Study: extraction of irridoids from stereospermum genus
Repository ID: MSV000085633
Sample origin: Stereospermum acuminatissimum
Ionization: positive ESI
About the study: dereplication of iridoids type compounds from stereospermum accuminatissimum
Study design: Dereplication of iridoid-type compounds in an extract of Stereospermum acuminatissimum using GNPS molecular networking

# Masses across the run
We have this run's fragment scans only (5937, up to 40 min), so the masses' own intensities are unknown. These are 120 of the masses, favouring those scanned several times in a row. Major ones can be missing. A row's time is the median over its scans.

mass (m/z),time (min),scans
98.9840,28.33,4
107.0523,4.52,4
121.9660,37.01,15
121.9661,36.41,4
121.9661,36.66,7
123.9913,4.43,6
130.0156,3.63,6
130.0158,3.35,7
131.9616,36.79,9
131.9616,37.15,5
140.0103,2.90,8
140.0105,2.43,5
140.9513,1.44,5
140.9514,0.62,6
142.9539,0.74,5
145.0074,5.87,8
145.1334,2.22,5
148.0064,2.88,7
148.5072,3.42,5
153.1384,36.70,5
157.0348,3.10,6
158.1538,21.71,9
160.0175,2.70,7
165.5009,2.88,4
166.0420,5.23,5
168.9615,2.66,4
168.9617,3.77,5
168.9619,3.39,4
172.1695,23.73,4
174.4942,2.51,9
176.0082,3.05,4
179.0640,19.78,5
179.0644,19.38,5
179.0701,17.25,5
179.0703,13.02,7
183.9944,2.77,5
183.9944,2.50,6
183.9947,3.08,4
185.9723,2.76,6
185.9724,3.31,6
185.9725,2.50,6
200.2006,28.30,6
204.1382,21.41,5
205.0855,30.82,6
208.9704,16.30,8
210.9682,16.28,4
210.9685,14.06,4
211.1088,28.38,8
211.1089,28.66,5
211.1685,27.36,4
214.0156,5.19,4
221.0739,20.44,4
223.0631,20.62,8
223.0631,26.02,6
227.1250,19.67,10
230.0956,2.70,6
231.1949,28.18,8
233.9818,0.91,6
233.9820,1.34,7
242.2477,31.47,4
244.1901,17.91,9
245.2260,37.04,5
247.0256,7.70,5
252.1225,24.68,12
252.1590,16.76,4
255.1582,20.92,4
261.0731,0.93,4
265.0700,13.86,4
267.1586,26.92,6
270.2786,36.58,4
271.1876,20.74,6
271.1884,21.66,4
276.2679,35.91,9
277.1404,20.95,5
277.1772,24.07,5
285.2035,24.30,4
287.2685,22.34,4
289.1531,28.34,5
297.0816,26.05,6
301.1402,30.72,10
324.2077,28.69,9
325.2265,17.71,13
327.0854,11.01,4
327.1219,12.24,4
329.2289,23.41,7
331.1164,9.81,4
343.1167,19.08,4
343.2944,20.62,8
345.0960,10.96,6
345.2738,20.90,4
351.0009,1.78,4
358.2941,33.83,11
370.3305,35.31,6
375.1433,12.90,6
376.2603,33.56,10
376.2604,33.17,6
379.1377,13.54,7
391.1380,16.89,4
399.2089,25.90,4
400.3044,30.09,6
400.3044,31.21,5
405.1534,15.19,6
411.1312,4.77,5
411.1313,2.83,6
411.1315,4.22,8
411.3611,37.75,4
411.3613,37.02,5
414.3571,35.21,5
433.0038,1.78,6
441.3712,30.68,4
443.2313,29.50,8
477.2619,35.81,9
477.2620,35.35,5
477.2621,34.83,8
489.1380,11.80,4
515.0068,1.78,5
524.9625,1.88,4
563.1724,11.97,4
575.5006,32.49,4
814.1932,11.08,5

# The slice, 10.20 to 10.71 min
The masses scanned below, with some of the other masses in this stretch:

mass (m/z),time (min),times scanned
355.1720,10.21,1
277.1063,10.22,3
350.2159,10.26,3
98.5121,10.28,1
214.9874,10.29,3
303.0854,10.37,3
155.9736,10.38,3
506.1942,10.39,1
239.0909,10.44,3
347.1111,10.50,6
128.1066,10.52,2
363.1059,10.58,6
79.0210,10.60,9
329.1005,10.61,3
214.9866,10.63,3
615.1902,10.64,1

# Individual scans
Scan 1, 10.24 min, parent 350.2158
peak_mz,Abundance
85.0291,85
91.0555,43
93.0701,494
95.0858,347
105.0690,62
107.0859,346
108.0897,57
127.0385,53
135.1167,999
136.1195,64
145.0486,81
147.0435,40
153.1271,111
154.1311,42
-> Ion C16H32NO7+, likely [M+NH4]+ of C16H28O7; structure open. Likely class: Prenol lipids.
Peak assignments:
153.1271 = C10H17O+
145.0486 = C6H9O4+
135.1167 = C10H15+
127.0385 = C6H7O3+
107.0859 = C8H11+
105.0690 = C8H9+
95.0858 = C7H11+
93.0701 = C7H9+
85.0291 = C4H5O2+
Ranked candidates for C16H28O7 [M+NH4]+:
CC(C)C1(OC2OC(CO)C(O)C(O)C2O)CC=C(CO)CC1 0.05
CC(C)=CCC(O)C(C)=CCOC1OC(CO)C(O)C(O)C1O 0.05
other 0.90

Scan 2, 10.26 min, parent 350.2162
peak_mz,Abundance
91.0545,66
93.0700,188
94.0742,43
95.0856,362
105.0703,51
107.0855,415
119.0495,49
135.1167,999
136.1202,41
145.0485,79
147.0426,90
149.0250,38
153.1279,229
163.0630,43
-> Ion C16H32NO7+, likely [M+NH4]+ of C16H28O7; structure open. Likely class: Prenol lipids.
Peak assignments:
153.1279 = C10H17O+
135.1167 = C10H15+
119.0495 = C8H7O+
107.0855 = C8H11+
105.0703 = C8H9+
95.0856 = C7H11+
93.0700 = C7H9+
91.0545 = C7H7+
Ranked candidates for C16H28O7 [M+NH4]+:
CC(C)C1(OC2OC(CO)C(O)C(O)C2O)CC=C(CO)CC1 0.05
CC(C)=CCC(O)C(C)=CCOC1OC(CO)C(O)C(O)C1O 0.05
other 0.90

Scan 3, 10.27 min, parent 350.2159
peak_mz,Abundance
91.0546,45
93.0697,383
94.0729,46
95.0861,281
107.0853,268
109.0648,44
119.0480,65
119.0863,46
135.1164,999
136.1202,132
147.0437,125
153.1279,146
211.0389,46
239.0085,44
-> Ion C16H32NO7+, likely [M+NH4]+ of C16H28O7; structure open.
Peak assignments:
153.1279 = C10H17O+
147.0437 = C9H7O2+
135.1164 = C10H15+
119.0863 = C9H11+
109.0648 = C7H9O+
107.0853 = C8H11+
95.0861 = C7H11+
93.0697 = C7H9+
91.0546 = C7H7+

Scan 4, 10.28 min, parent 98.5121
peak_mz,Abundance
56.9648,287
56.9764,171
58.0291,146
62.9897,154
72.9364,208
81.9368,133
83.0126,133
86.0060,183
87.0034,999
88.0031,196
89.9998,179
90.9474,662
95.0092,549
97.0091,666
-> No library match. Formula: undetermined.

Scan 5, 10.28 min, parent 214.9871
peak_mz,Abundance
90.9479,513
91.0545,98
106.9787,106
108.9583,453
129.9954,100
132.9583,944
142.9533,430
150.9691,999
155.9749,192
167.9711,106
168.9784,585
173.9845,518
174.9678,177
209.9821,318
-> Reads as inorganic or metal-containing ion.

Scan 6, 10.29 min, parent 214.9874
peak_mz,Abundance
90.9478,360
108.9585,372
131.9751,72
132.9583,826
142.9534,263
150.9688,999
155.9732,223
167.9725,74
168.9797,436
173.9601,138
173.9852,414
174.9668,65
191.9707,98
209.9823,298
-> Reads as inorganic or metal-containing ion.

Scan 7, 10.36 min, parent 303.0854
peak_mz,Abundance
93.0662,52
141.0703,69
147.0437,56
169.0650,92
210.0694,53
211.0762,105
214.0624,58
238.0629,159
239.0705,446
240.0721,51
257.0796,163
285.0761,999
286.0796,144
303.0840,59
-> Composition C16H15O6+; not identified further.
Peak assignments:
303.0840 = C16H15O6+ (precursor)
285.0761 = C16H13O5+ (loss of H2O)
239.0705 = C15H11O3+ (loss of CH2O2 + H2O)
238.0629 = C15H10O3+•
211.0762 = C14H11O2+ (loss of C2H4O4)
169.0650 = C12H9O+
147.0437 = C9H7O2+
141.0703 = C11H9+

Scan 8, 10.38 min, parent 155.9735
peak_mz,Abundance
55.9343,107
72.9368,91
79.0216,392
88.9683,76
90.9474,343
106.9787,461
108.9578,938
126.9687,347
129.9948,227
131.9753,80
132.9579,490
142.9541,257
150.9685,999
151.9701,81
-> Reads as inorganic or metal-containing ion.

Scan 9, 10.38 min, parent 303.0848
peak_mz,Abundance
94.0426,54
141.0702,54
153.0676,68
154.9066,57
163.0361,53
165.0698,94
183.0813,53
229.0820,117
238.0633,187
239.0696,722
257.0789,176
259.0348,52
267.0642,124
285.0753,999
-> Composition C16H15O6+; not identified further.
Peak assignments:
285.0753 = C16H13O5+ (loss of H2O)
267.0642 = C16H11O4+ (loss of 2 H2O)
239.0696 = C15H11O3+ (loss of CH2O2 + H2O)
238.0633 = C15H10O3+•
183.0813 = C13H11O+
165.0698 = C13H9+
141.0702 = C11H9+

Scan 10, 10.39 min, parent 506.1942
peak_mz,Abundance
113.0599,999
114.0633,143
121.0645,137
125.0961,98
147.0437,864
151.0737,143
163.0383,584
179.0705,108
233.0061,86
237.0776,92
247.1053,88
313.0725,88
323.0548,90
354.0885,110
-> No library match. Formula: undetermined. Low-mass fragments fit 125.0961 C8H13O+, 121.0645 C8H9O+, 113.0599 C6H9O2+.

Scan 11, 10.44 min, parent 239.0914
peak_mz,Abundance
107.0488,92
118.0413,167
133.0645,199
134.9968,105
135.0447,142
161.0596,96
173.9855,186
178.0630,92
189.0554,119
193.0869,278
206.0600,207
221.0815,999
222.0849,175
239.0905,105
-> Ion C12H15O5+, likely [M+H]+ of C12H14O5; structure open.
Peak assignments:
239.0905 = C12H15O5+ (precursor)
221.0815 = C12H13O4+ (loss of H2O)
193.0869 = C11H13O3+ (loss of CH2O2)
189.0554 = C11H9O3+
161.0596 = C10H9O2+ (loss of C2H6O3)
135.0447 = C8H7O2+
133.0645 = C9H9O+
118.0413 = C8H6O+•
107.0488 = C7H7O+
Ranked candidates for C12H14O5 [M+H]+:
COc1cc2c(c(O)c1OC)C(=O)OC(C)C2 0.05
COc1cc2c(c(OC)c1O)C(=O)OC(C)C2 (in silico) 0.05
other 0.90

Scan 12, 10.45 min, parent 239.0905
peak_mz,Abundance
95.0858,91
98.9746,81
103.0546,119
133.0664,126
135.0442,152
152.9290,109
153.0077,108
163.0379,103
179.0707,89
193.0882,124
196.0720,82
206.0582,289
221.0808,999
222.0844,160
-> Ion C12H15O5+, likely [M+H]+ of C12H14O5; structure open.
Peak assignments:
221.0808 = C12H13O4+ (loss of H2O)
206.0582 = C11H10O4+•
179.0707 = C10H11O3+ (loss of C2H4O2)
135.0442 = C8H7O2+
103.0546 = C8H7+
95.0858 = C7H11+
Ranked candidates for C12H14O5 [M+H]+:
COc1cc2c(c(O)c1OC)C(=O)OC(C)C2 0.05
COc1cc2c(c(OC)c1O)C(=O)OC(C)C2 (in silico) 0.05
other 0.90

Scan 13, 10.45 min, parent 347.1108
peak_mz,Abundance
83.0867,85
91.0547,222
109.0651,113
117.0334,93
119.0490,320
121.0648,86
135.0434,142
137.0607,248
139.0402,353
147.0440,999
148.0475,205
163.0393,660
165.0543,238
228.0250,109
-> Best ion formula, uncertain: C18H19O7+.
Peak assignments:
165.0543 = C9H9O3+
163.0393 = C9H7O3+
147.0440 = C9H7O2+
135.0434 = C8H7O2+
121.0648 = C8H9O+
119.0490 = C8H7O+
117.0334 = C8H5O+
109.0651 = C7H9O+
91.0547 = C7H7+

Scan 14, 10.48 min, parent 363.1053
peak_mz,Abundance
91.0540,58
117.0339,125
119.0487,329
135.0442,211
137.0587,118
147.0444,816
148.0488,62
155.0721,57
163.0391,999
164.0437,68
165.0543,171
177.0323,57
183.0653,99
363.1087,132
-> Ion C18H19O8+, likely [M+H]+ of C18H18O8; structure open. Likely class: Cinnamic acids and derivatives.
Peak assignments:
363.1087 = C18H19O8+ (precursor)
183.0653 = C9H11O4+
165.0543 = C9H9O3+
163.0391 = C9H7O3+
147.0444 = C9H7O2+
135.0442 = C8H7O2+
119.0487 = C8H7O+
117.0339 = C8H5O+
91.0540 = C7H7+

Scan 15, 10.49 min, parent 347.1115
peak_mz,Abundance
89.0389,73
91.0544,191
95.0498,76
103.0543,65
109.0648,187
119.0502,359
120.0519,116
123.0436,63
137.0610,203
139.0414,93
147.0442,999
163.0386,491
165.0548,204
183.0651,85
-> Composition C18H19O7+; not identified further. Likely class: Cinnamic acids and derivatives.
Peak assignments:
183.0651 = C9H11O4+
165.0548 = C9H9O3+
163.0386 = C9H7O3+
147.0442 = C9H7O2+
123.0436 = C7H7O2+
109.0648 = C7H9O+
103.0543 = C8H7+
95.0498 = C6H7O+
91.0544 = C7H7+
89.0389 = C7H5+

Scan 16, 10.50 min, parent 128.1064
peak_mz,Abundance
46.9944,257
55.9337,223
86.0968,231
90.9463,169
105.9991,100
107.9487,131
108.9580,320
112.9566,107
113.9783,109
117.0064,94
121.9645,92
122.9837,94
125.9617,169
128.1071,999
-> Best ion formula, uncertain: C7H14NO+. Some main peaks are unassigned, so the spectrum may be mixed.

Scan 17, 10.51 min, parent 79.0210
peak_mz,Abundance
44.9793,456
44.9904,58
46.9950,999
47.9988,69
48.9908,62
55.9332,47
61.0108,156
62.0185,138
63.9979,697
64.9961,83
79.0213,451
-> Composition C2H7OS+; not identified further. Likely class: Sulfoxides.
Peak assignments:
79.0213 = C2H7OS+ (precursor)
61.0108 = C2H5S+ (loss of H2O)
46.9950 = CH3S+ (loss of CH4O)
44.9793 = CHS+

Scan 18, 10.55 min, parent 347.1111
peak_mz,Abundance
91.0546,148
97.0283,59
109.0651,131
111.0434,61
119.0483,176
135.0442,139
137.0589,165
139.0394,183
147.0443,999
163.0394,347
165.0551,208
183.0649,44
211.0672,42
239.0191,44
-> Ion C18H19O7+, likely [M+H]+ of C18H18O7; structure open. A better scan would help confirm this.
Peak assignments:
239.0191 = C10H7O7+
183.0649 = C9H11O4+
165.0551 = C9H9O3+
163.0394 = C9H7O3+
147.0443 = C9H7O2+
139.0394 = C7H7O3+
137.0589 = C8H9O2+
135.0442 = C8H7O2+
119.0483 = C8H7O+
111.0434 = C6H7O2+
109.0651 = C7H9O+
97.0283 = C5H5O2+
91.0546 = C7H7+

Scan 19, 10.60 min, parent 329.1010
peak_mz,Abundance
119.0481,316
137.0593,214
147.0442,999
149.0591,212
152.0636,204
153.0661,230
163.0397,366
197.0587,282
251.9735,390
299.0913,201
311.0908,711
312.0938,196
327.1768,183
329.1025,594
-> Composition C18H17O6+; not identified further.

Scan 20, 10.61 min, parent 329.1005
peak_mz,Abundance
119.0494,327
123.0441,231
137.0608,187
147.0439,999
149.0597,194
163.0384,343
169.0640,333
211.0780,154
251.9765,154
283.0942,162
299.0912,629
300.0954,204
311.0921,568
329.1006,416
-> Composition C18H17O6+; not identified further.
Peak assignments:
329.1006 = C18H17O6+ (precursor)
311.0921 = C18H15O5+ (loss of H2O)
299.0912 = C17H15O5+ (loss of CH2O)
169.0640 = C12H9O+
163.0384 = C9H7O3+
149.0597 = C9H9O2+
147.0439 = C9H7O2+
123.0441 = C7H7O2+
119.0494 = C8H7O+

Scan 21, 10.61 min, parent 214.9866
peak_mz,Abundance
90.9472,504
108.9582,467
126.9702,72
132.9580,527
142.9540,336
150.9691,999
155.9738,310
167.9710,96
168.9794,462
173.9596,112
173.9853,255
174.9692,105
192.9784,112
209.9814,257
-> Reads as inorganic or metal-containing ion.

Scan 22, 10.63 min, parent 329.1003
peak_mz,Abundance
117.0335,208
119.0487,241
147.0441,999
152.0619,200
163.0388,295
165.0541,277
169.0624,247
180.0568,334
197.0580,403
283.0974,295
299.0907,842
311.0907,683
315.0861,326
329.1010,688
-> Best ion formula, uncertain: C18H17O6+.
Peak assignments:
329.1010 = C18H17O6+ (precursor)
315.0861 = C17H15O6+ (loss of CH2)
311.0907 = C18H15O5+ (loss of H2O)
299.0907 = C17H15O5+ (loss of CH2O)
283.0974 = C17H15O4+ (loss of CH2O2)
180.0568 = C13H8O+•
165.0541 = C9H9O3+
163.0388 = C9H7O3+
152.0619 = C12H8+•
147.0441 = C9H7O2+
119.0487 = C8H7O+
117.0335 = C8H5O+

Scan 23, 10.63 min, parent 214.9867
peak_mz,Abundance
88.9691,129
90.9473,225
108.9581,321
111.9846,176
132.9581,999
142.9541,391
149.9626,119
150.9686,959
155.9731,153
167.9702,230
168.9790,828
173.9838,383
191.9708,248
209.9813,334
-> Reads as inorganic or metal-containing ion.

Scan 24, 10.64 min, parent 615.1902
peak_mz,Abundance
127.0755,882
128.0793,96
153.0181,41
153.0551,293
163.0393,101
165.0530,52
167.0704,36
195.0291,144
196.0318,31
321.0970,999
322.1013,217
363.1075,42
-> Ion C27H35O16+, likely [M+H]+ of C27H34O16; structure open.
Peak assignments:
363.1075 = C18H19O8+
321.0970 = C16H17O7+
195.0291 = C9H7O5+
163.0393 = C9H7O3+
153.0551 = C8H9O3+
153.0181 = C7H5O4+
127.0755 = C7H11O2+

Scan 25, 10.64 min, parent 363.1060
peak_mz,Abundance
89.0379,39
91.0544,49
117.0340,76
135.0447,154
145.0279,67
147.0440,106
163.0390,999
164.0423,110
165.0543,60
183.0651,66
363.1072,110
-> Ion C18H19O8+, likely [M+H]+ of C18H18O8; structure open. Likely class: Cinnamic acids and derivatives.
Peak assignments:
363.1072 = C18H19O8+ (precursor)
183.0651 = C9H11O4+
165.0543 = C9H9O3+
163.0390 = C9H7O3+
147.0440 = C9H7O2+
145.0279 = C9H5O2+
135.0447 = C8H7O2+
117.0340 = C8H5O+
91.0544 = C7H7+

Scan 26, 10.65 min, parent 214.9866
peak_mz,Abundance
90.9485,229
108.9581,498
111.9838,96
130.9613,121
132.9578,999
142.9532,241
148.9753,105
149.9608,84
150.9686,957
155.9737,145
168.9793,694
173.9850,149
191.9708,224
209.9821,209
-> Reads as inorganic or metal-containing ion.

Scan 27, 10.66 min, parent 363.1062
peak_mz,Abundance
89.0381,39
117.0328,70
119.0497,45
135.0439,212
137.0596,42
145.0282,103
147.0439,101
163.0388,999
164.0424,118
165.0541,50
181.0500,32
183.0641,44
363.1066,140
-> Ion C18H19O8+, likely [M+H]+ of C18H18O8; structure open. Likely class: Cinnamic acids and derivatives.
Peak assignments:
363.1066 = C18H19O8+ (precursor)
165.0541 = C9H9O3+
163.0388 = C9H7O3+
147.0439 = C9H7O2+
145.0282 = C9H5O2+
137.0596 = C8H9O2+
135.0439 = C8H7O2+
119.0497 = C8H7O+
117.0328 = C8H5O+

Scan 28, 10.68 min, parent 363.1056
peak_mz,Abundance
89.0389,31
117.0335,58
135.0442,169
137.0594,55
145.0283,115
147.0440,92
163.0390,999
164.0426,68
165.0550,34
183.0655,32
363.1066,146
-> Ion C18H19O8+, likely [M+H]+ of C18H18O8; structure open. Likely class: Cinnamic acids and derivatives.
Peak assignments:
363.1066 = C18H19O8+ (precursor)
163.0390 = C9H7O3+
147.0440 = C9H7O2+
145.0283 = C9H5O2+
137.0594 = C8H9O2+
135.0442 = C8H7O2+
117.0335 = C8H5O+

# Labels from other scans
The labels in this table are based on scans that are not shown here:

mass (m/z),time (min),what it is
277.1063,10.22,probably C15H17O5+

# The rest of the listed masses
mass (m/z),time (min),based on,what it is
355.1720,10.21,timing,probably [M+Na]+ of the molecule that gives 350.2159 (C16H28O7)
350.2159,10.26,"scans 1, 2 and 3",probably C16H28O7 [M+NH4]+
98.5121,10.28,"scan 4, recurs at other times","not assigned (perhaps background, or a peak's tail)"
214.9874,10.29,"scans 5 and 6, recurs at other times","probably an inorganic or metal-containing ion (perhaps background, or a peak's tail)"
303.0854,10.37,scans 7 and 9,C16H15O6+
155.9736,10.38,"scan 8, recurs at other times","probably an inorganic or metal-containing ion (perhaps background, or a peak's tail)"
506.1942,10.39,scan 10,not assigned
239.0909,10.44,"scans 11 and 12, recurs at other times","probably C12H14O5 [M+H]+ (perhaps background, or a peak's tail)"
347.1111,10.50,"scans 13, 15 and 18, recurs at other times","probably C18H18O7 [M+H]+ (perhaps background, or a peak's tail)"
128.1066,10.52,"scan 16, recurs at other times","tentatively C7H14NO+ (the spectrum may be mixed) (perhaps background, or a peak's tail)"
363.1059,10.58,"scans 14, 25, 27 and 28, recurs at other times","probably C18H18O8 [M+H]+ (perhaps background, or a peak's tail)"
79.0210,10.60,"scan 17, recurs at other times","C2H7OS+ (perhaps background, or a peak's tail)"
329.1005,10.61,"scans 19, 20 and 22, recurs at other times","probably C18H17O6+ (perhaps background, or a peak's tail)"
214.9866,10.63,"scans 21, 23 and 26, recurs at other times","probably an inorganic or metal-containing ion (perhaps background, or a peak's tail)"
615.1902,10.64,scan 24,probably C27H34O16 [M+H]+

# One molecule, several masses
- At 10.26 min, 2 masses probably come from one molecule, C16H28O7: 350.2159 [M+NH4]+ and 355.1720 [M+Na]+.